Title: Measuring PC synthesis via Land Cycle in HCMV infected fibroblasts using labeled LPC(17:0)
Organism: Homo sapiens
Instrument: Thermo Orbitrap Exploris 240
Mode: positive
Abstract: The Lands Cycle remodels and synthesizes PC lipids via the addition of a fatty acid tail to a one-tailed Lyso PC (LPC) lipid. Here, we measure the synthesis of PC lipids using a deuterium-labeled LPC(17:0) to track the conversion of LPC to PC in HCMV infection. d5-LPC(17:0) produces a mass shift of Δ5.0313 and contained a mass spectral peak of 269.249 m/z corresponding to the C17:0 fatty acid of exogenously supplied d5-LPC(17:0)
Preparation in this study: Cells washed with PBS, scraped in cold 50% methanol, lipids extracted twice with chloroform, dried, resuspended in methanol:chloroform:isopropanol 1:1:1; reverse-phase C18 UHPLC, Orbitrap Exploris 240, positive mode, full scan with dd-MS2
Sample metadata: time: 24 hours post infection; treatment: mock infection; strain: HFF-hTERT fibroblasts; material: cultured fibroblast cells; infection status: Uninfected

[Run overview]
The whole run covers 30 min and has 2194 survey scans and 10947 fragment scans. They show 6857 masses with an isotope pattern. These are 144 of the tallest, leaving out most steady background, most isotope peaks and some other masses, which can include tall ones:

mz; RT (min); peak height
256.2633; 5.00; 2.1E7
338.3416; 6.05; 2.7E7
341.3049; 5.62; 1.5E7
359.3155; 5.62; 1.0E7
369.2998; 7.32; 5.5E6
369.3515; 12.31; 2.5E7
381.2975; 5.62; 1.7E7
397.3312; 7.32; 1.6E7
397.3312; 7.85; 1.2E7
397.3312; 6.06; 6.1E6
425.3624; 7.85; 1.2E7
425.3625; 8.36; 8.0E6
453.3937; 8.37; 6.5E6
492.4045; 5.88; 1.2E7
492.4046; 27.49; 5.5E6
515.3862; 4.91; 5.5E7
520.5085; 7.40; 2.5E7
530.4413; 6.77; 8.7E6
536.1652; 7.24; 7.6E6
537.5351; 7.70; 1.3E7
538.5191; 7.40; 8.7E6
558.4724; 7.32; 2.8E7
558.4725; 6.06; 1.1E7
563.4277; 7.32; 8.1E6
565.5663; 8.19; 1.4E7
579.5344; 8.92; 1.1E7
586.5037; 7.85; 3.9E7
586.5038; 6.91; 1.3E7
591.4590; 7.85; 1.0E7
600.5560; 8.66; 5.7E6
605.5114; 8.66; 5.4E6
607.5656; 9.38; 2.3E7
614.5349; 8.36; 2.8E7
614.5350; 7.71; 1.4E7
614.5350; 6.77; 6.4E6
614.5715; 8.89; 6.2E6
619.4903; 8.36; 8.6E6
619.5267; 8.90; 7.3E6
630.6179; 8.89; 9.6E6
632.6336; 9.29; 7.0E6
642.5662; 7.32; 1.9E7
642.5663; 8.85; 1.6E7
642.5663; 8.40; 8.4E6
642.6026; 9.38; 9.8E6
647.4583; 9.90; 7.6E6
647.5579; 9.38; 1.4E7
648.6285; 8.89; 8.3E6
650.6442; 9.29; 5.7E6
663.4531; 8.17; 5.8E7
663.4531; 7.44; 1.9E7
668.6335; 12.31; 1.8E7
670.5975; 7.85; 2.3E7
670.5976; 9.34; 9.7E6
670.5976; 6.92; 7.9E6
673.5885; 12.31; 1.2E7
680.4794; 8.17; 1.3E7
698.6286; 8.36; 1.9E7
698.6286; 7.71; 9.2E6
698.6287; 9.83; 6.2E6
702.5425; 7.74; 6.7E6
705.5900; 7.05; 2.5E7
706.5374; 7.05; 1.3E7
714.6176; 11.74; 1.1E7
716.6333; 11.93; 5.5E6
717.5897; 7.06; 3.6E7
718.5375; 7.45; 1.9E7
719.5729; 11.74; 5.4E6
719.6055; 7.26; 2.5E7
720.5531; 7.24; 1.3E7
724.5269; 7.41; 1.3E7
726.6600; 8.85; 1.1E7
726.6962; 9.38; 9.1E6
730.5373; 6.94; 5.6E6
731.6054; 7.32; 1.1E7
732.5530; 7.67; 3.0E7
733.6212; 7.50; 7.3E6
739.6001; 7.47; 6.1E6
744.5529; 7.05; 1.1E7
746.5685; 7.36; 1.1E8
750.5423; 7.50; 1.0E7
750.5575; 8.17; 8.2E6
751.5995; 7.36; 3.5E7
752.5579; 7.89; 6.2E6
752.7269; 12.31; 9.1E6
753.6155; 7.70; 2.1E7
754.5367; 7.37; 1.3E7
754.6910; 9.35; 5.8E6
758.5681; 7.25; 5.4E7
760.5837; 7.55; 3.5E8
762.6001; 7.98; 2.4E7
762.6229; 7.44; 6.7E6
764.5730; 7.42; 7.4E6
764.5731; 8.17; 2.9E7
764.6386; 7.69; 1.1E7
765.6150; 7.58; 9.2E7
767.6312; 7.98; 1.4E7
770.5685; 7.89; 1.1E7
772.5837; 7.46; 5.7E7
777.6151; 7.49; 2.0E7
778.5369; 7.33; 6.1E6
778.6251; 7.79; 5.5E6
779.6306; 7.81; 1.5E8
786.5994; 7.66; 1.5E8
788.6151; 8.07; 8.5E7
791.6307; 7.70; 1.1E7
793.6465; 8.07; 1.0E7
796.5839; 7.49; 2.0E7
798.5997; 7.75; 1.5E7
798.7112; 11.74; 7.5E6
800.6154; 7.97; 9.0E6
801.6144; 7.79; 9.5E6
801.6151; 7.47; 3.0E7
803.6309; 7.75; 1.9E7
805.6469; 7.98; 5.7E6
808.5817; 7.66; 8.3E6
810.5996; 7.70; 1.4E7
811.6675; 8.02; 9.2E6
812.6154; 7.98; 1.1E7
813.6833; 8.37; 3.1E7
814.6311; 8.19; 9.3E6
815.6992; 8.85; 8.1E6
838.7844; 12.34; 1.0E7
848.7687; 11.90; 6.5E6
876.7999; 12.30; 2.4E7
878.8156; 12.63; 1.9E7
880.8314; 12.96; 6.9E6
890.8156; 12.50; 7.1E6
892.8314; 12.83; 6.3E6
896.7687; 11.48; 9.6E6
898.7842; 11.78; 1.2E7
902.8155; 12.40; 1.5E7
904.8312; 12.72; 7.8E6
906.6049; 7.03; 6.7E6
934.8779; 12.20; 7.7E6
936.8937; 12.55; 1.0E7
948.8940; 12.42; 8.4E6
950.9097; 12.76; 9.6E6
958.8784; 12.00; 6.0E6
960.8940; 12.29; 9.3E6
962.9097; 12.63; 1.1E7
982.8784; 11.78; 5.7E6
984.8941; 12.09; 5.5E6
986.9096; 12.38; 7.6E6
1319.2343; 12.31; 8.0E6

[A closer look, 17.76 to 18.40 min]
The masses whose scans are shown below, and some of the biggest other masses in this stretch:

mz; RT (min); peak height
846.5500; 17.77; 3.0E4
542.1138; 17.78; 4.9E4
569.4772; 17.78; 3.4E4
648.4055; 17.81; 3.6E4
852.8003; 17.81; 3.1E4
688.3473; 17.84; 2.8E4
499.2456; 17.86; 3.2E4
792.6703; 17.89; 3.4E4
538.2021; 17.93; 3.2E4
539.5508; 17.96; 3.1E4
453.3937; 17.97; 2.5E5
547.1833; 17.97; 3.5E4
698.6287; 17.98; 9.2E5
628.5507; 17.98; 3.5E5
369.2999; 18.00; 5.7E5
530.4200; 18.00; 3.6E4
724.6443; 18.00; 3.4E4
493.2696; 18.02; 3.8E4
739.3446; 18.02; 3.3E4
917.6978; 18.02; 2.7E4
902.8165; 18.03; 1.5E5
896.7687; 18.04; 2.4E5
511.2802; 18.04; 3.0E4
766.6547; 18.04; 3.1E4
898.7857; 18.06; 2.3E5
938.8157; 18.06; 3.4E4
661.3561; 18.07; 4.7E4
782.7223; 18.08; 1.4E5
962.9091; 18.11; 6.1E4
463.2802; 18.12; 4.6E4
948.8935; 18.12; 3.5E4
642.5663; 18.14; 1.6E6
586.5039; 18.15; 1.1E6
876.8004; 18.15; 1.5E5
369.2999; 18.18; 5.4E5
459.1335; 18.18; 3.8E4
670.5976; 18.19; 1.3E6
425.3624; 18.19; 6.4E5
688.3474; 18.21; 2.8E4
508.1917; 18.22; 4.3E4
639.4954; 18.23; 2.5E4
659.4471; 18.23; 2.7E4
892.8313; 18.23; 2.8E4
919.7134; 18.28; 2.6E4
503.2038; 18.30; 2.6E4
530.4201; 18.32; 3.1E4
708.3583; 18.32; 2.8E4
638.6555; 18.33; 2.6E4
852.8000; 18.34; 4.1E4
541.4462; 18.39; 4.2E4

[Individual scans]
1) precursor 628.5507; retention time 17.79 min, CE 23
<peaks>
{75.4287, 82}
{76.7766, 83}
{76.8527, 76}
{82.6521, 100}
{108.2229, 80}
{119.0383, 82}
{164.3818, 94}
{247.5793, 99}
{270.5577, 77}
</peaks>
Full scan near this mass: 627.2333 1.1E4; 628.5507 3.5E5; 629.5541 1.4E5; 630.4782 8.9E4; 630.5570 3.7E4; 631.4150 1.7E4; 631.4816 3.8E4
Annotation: Tentative composition C37H74NO6+. A better scan would help confirm this. Some main peaks are unassigned, so the spectrum may be mixed.

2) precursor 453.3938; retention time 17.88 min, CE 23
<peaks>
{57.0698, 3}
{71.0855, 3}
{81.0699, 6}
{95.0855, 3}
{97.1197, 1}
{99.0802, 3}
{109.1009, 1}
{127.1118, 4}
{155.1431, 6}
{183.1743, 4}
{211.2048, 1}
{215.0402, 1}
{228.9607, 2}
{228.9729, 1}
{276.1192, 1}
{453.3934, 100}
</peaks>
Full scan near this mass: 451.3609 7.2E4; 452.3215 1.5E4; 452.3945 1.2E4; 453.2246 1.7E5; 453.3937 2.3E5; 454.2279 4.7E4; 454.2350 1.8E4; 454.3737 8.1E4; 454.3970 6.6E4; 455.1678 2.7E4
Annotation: The ion is C28H53O4+. Possibly formed in the source. Confidence 0.94.
Peak formulas, by exact mass:
453.3934 precursor
211.2048 C14H27O+
183.1743 C12H23O+
155.1431 C10H19O+
127.1118 C8H15O+
109.1009 C8H13+
99.0802 C6H11O+
95.0855 C7H11+
81.0699 C6H9+
71.0855 C5H11+
57.0698 C4H9+

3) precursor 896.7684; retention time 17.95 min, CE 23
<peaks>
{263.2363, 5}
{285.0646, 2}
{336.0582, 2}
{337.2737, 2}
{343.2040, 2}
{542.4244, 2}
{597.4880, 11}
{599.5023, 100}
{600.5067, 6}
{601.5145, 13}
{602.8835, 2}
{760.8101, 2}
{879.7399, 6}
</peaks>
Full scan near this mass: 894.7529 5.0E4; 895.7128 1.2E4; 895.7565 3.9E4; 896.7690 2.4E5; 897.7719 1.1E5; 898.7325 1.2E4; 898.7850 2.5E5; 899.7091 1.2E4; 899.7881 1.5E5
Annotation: triacylglycerol; TG 54:6; C57H98O6; [M+NH4]+. Sum composition; the individual chains are not resolved.
Peak formulas, by exact mass:
599.5023 C39H67O4+
597.4880 C39H65O4+
263.2363 C18H31O+

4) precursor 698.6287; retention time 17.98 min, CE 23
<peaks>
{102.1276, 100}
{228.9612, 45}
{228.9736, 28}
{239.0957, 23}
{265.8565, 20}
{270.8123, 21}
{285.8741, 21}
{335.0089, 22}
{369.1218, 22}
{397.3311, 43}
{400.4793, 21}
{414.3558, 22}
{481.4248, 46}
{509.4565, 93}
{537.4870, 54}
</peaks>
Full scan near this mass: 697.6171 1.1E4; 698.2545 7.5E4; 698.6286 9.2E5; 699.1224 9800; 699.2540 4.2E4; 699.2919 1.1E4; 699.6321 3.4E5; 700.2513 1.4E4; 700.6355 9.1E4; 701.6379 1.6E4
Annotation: The ion is C42H84NO6+. Confidence 0.93. Likely class: Glycerolipids.
Peak formulas, by exact mass:
537.4870 C34H65O4+
509.4565 C32H61O4+
481.4248 C30H57O4+
397.3311 C24H45O4+

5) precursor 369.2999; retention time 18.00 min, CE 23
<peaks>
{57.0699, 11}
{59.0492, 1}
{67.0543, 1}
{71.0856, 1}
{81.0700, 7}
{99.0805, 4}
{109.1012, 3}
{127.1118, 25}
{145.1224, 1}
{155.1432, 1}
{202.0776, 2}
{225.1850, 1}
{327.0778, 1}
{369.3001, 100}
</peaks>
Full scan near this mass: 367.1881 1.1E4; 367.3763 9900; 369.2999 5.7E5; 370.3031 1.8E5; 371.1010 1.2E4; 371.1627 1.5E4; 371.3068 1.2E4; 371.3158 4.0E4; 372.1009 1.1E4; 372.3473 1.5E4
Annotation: The ion is C22H41O4+. Confidence 1.00. Likely class: Fatty Acyls. Possibly formed in the source.
Peak formulas, by exact mass:
369.3001 precursor
225.1850 C14H25O2+
155.1432 C10H19O+
145.1224 C8H17O2+
127.1118 C8H15O+
109.1012 C8H13+
99.0805 C6H11O+
81.0700 C6H9+
57.0699 C4H9+

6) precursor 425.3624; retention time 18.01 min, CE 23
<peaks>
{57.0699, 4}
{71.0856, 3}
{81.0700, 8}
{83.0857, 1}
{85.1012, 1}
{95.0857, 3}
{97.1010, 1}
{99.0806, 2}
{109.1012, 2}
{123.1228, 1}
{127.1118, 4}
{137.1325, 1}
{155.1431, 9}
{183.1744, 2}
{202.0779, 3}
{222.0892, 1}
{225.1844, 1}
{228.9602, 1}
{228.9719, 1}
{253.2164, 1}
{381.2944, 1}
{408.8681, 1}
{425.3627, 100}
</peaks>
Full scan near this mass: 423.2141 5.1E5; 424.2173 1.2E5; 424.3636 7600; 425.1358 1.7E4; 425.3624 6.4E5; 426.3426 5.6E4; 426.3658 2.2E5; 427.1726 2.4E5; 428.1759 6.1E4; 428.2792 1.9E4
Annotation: The ion is C26H49O4+. Possibly formed in the source. Confidence 1.00.
Peak formulas, by exact mass:
425.3627 precursor
253.2164 C16H29O2+
225.1844 C14H25O2+
183.1744 C12H23O+
155.1431 C10H19O+
137.1325 C10H17+
127.1118 C8H15O+
109.1012 C8H13+
99.0806 C6H11O+
97.1010 C7H13+
95.0857 C7H11+
85.1012 C6H13+
83.0857 C6H11+
81.0700 C6H9+
71.0856 C5H11+
57.0699 C4H9+

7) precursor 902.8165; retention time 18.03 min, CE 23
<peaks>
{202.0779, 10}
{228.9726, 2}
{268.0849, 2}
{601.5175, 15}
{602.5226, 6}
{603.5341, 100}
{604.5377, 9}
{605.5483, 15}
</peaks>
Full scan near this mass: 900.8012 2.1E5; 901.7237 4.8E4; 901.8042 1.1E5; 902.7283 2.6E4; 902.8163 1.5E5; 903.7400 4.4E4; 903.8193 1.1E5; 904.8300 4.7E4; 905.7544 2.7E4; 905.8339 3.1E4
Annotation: Lipid: TG 54:3 (C57H104O6, [M+NH4]+). Sum composition; the individual chains are not resolved.
Peak formulas, by exact mass:
605.5483 C39H73O4+
603.5341 C39H71O4+
601.5175 C39H69O4+
202.0779 C16H10+•

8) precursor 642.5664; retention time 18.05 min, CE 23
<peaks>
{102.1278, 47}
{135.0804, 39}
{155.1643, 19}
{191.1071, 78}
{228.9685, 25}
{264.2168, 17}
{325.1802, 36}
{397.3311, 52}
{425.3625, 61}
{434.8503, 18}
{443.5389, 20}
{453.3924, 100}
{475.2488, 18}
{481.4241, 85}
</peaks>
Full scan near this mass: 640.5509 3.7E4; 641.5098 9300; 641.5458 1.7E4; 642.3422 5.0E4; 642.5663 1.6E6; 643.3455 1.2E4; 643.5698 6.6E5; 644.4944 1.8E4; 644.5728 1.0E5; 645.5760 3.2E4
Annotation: The ion is C38H76NO6+. Confidence 1.00. Likely class: Glycerolipids.
Peak formulas, by exact mass:
481.4241 C30H57O4+
453.3924 C28H53O4+
425.3625 C26H49O4+
397.3311 C24H45O4+
264.2168 C13H30NO4+
191.1071 C12H15O2+
135.0804 C9H11O+

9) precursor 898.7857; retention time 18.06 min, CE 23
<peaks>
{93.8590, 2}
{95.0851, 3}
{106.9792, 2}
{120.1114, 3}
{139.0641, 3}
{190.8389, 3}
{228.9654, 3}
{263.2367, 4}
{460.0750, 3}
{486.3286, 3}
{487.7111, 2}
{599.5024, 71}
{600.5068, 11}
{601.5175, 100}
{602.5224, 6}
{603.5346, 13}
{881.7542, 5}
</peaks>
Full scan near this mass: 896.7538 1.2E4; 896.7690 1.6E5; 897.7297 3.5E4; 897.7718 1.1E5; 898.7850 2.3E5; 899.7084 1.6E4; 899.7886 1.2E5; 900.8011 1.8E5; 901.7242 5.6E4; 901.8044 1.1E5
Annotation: Lipid: TG 54:5 (C57H100O6, [M+NH4]+).
Peak formulas, by exact mass:
603.5346 C39H71O4+
601.5175 C39H69O4+
599.5024 C39H67O4+
263.2367 C18H31O+

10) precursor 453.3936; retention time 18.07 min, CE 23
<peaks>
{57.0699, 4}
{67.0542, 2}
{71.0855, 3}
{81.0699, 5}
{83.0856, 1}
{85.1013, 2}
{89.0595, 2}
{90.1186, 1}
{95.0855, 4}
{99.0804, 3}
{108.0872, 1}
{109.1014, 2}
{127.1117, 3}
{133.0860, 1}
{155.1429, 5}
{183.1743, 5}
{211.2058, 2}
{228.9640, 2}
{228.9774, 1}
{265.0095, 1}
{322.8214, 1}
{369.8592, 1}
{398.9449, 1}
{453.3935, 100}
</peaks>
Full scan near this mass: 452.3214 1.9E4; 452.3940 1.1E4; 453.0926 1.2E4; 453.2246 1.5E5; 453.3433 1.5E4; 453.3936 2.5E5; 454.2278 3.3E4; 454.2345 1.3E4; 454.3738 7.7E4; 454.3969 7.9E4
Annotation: The ion is C28H53O4+. Possibly formed in the source. Confidence 0.94.
Peak formulas, by exact mass:
453.3935 precursor
211.2058 C14H27O+
183.1743 C12H23O+
155.1429 C10H19O+
127.1117 C8H15O+
109.1014 C8H13+
99.0804 C6H11O+
95.0855 C7H11+
85.1013 C6H13+
83.0856 C6H11+
81.0699 C6H9+
71.0855 C5H11+
67.0542 C5H7+
57.0699 C4H9+

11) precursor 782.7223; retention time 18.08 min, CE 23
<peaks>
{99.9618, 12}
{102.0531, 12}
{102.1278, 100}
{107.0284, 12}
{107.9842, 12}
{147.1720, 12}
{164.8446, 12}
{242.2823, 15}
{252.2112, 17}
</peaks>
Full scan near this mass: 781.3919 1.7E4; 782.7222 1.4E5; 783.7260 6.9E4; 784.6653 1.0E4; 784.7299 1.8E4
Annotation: The ion is C48H96NO6+. Confidence 0.92.

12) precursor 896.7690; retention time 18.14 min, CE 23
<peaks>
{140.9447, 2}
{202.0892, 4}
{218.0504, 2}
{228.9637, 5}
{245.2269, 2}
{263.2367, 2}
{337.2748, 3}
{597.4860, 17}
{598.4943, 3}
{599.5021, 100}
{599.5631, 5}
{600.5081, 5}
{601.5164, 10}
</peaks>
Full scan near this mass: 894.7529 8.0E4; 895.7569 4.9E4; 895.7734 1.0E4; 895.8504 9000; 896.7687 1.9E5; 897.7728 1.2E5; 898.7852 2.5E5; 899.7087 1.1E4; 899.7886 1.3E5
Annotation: [M+NH4]+ of TG 54:6, C57H98O6 (rule-based lipid annotation).
Peak formulas, by exact mass:
599.5021 C39H67O4+
597.4860 C39H65O4+

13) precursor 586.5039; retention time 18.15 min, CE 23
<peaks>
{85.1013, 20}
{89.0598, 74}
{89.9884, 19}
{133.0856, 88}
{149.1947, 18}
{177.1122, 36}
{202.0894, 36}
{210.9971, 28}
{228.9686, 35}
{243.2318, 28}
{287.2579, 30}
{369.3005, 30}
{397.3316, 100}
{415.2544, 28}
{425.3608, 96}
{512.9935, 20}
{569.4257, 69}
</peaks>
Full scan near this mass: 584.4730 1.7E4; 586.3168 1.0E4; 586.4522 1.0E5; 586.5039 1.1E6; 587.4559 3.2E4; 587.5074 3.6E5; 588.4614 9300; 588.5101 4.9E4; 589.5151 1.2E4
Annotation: Tentative composition C34H68NO6+.
Peak formulas, by exact mass:
397.3316 C24H45O4+
369.3005 C22H41O4+
287.2579 C17H35O3+
243.2318 C15H31O2+
85.1013 C6H13+

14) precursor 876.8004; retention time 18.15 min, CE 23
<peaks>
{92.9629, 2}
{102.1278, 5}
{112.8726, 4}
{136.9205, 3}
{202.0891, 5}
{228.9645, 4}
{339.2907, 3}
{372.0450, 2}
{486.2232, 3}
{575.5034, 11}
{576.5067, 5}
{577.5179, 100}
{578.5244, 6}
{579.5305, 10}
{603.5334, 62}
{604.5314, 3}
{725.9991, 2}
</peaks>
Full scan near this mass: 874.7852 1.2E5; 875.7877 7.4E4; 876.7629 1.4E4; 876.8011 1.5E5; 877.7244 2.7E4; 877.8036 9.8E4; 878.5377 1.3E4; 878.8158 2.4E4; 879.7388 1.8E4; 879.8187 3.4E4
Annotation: triacylglycerol; TG 52:2; C55H102O6; [M+NH4]+.
Peak formulas, by exact mass:
603.5334 C39H71O4+
577.5179 C37H69O4+
575.5034 C37H67O4+
102.1278 C6H16N+

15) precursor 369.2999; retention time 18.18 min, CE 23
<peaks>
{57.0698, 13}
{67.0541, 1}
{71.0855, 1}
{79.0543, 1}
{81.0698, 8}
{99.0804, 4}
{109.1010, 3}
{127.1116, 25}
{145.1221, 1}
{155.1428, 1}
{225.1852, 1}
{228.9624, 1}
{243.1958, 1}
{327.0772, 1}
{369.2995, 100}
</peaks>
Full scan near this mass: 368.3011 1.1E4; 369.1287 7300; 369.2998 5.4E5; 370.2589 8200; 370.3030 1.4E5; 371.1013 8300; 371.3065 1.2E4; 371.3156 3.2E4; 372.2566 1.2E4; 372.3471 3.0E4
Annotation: The ion is C22H41O4+. Confidence 1.00. Likely class: Fatty Acyls. Possibly formed in the source.
Peak formulas, by exact mass:
369.2995 precursor
127.1116 C8H15O+
109.1010 C8H13+
99.0804 C6H11O+
81.0698 C6H9+
57.0698 C4H9+

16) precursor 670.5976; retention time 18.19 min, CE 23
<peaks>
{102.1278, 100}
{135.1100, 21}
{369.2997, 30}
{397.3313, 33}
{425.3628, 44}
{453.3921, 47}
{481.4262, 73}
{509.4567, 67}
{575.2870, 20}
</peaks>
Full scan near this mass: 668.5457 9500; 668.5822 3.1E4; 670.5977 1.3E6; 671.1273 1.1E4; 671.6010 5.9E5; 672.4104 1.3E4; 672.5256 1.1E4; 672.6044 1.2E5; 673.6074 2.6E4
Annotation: The ion is C40H80NO6+. Confidence 0.99. Likely class: Glycerolipids.
Peak formulas, by exact mass:
509.4567 C32H61O4+
481.4262 C30H57O4+
425.3628 C26H49O4+
397.3313 C24H45O4+
369.2997 C22H41O4+

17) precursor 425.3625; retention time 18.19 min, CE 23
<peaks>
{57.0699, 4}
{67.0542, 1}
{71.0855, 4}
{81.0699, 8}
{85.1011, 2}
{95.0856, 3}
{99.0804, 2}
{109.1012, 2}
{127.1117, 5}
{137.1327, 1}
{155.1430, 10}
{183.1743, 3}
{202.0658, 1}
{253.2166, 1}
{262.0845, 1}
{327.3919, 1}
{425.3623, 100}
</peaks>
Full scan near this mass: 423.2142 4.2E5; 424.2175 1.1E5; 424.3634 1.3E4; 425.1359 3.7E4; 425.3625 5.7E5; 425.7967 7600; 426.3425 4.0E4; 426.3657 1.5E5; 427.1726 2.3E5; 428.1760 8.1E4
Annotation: The ion is C26H49O4+. Possibly formed in the source. Confidence 1.00.
Peak formulas, by exact mass:
425.3623 precursor
253.2166 C16H29O2+
183.1743 C12H23O+
155.1430 C10H19O+
137.1327 C10H17+
127.1117 C8H15O+
109.1012 C8H13+
99.0804 C6H11O+
95.0856 C7H11+
85.1011 C6H13+
81.0699 C6H9+
71.0855 C5H11+
67.0542 C5H7+
57.0699 C4H9+

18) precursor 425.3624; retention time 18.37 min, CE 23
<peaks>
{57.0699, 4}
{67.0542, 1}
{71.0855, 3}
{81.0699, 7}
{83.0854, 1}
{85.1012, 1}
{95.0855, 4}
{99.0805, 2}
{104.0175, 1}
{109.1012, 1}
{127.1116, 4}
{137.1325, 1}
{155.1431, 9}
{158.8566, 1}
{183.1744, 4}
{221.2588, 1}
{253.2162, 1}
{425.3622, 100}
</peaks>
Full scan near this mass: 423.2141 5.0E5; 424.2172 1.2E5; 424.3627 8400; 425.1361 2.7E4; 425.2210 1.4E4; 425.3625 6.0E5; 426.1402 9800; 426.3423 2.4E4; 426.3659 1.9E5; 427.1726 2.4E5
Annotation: The ion is C26H49O4+. Possibly formed in the source. Confidence 1.00.
Peak formulas, by exact mass:
425.3622 precursor
253.2162 C16H29O2+
183.1744 C12H23O+
155.1431 C10H19O+
137.1325 C10H17+
127.1116 C8H15O+
109.1012 C8H13+
99.0805 C6H11O+
95.0855 C7H11+
85.1012 C6H13+
83.0854 C6H11+
81.0699 C6H9+
71.0855 C5H11+
67.0542 C5H7+
57.0699 C4H9+

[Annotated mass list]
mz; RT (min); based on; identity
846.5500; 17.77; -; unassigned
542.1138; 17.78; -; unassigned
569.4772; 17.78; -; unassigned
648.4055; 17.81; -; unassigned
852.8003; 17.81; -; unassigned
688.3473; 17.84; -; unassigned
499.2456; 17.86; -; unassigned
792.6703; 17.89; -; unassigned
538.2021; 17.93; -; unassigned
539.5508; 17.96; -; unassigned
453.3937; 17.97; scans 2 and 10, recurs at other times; C28H53O4+ (perhaps background, or a peak's tail)
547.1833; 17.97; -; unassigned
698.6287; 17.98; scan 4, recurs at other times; C42H84NO6+ (perhaps background, or a peak's tail)
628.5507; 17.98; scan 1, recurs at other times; tentatively C37H74NO6+ (the spectrum may be mixed) (perhaps background, or a peak's tail)
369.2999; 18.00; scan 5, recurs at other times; C22H41O4+ (perhaps background, or a peak's tail)
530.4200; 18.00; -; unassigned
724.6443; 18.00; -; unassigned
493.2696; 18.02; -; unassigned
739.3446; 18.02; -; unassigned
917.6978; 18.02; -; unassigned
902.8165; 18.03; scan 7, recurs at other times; TG 54:3, C57H104O6 [M+NH4]+ (perhaps background, or a peak's tail)
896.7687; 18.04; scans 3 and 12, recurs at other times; TG 54:6, C57H98O6 [M+NH4]+ (perhaps background, or a peak's tail)
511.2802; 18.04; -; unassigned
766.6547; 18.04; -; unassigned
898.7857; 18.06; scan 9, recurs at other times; TG 54:5, C57H100O6 [M+NH4]+ (perhaps background, or a peak's tail)
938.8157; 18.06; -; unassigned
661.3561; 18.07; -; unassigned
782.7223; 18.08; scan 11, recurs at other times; C48H96NO6+ (perhaps background, or a peak's tail)
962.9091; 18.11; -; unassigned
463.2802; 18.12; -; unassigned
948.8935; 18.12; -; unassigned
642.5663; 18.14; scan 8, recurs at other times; C38H76NO6+ (perhaps background, or a peak's tail)
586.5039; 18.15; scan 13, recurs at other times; tentatively C34H68NO6+ (perhaps background, or a peak's tail)
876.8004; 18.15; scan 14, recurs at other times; TG 52:2, C55H102O6 [M+NH4]+ (perhaps background, or a peak's tail)
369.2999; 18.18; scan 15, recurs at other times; C22H41O4+ (perhaps background, or a peak's tail)
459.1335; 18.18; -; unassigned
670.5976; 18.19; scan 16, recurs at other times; C40H80NO6+ (perhaps background, or a peak's tail)
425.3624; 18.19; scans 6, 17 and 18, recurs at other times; C26H49O4+ (perhaps background, or a peak's tail)
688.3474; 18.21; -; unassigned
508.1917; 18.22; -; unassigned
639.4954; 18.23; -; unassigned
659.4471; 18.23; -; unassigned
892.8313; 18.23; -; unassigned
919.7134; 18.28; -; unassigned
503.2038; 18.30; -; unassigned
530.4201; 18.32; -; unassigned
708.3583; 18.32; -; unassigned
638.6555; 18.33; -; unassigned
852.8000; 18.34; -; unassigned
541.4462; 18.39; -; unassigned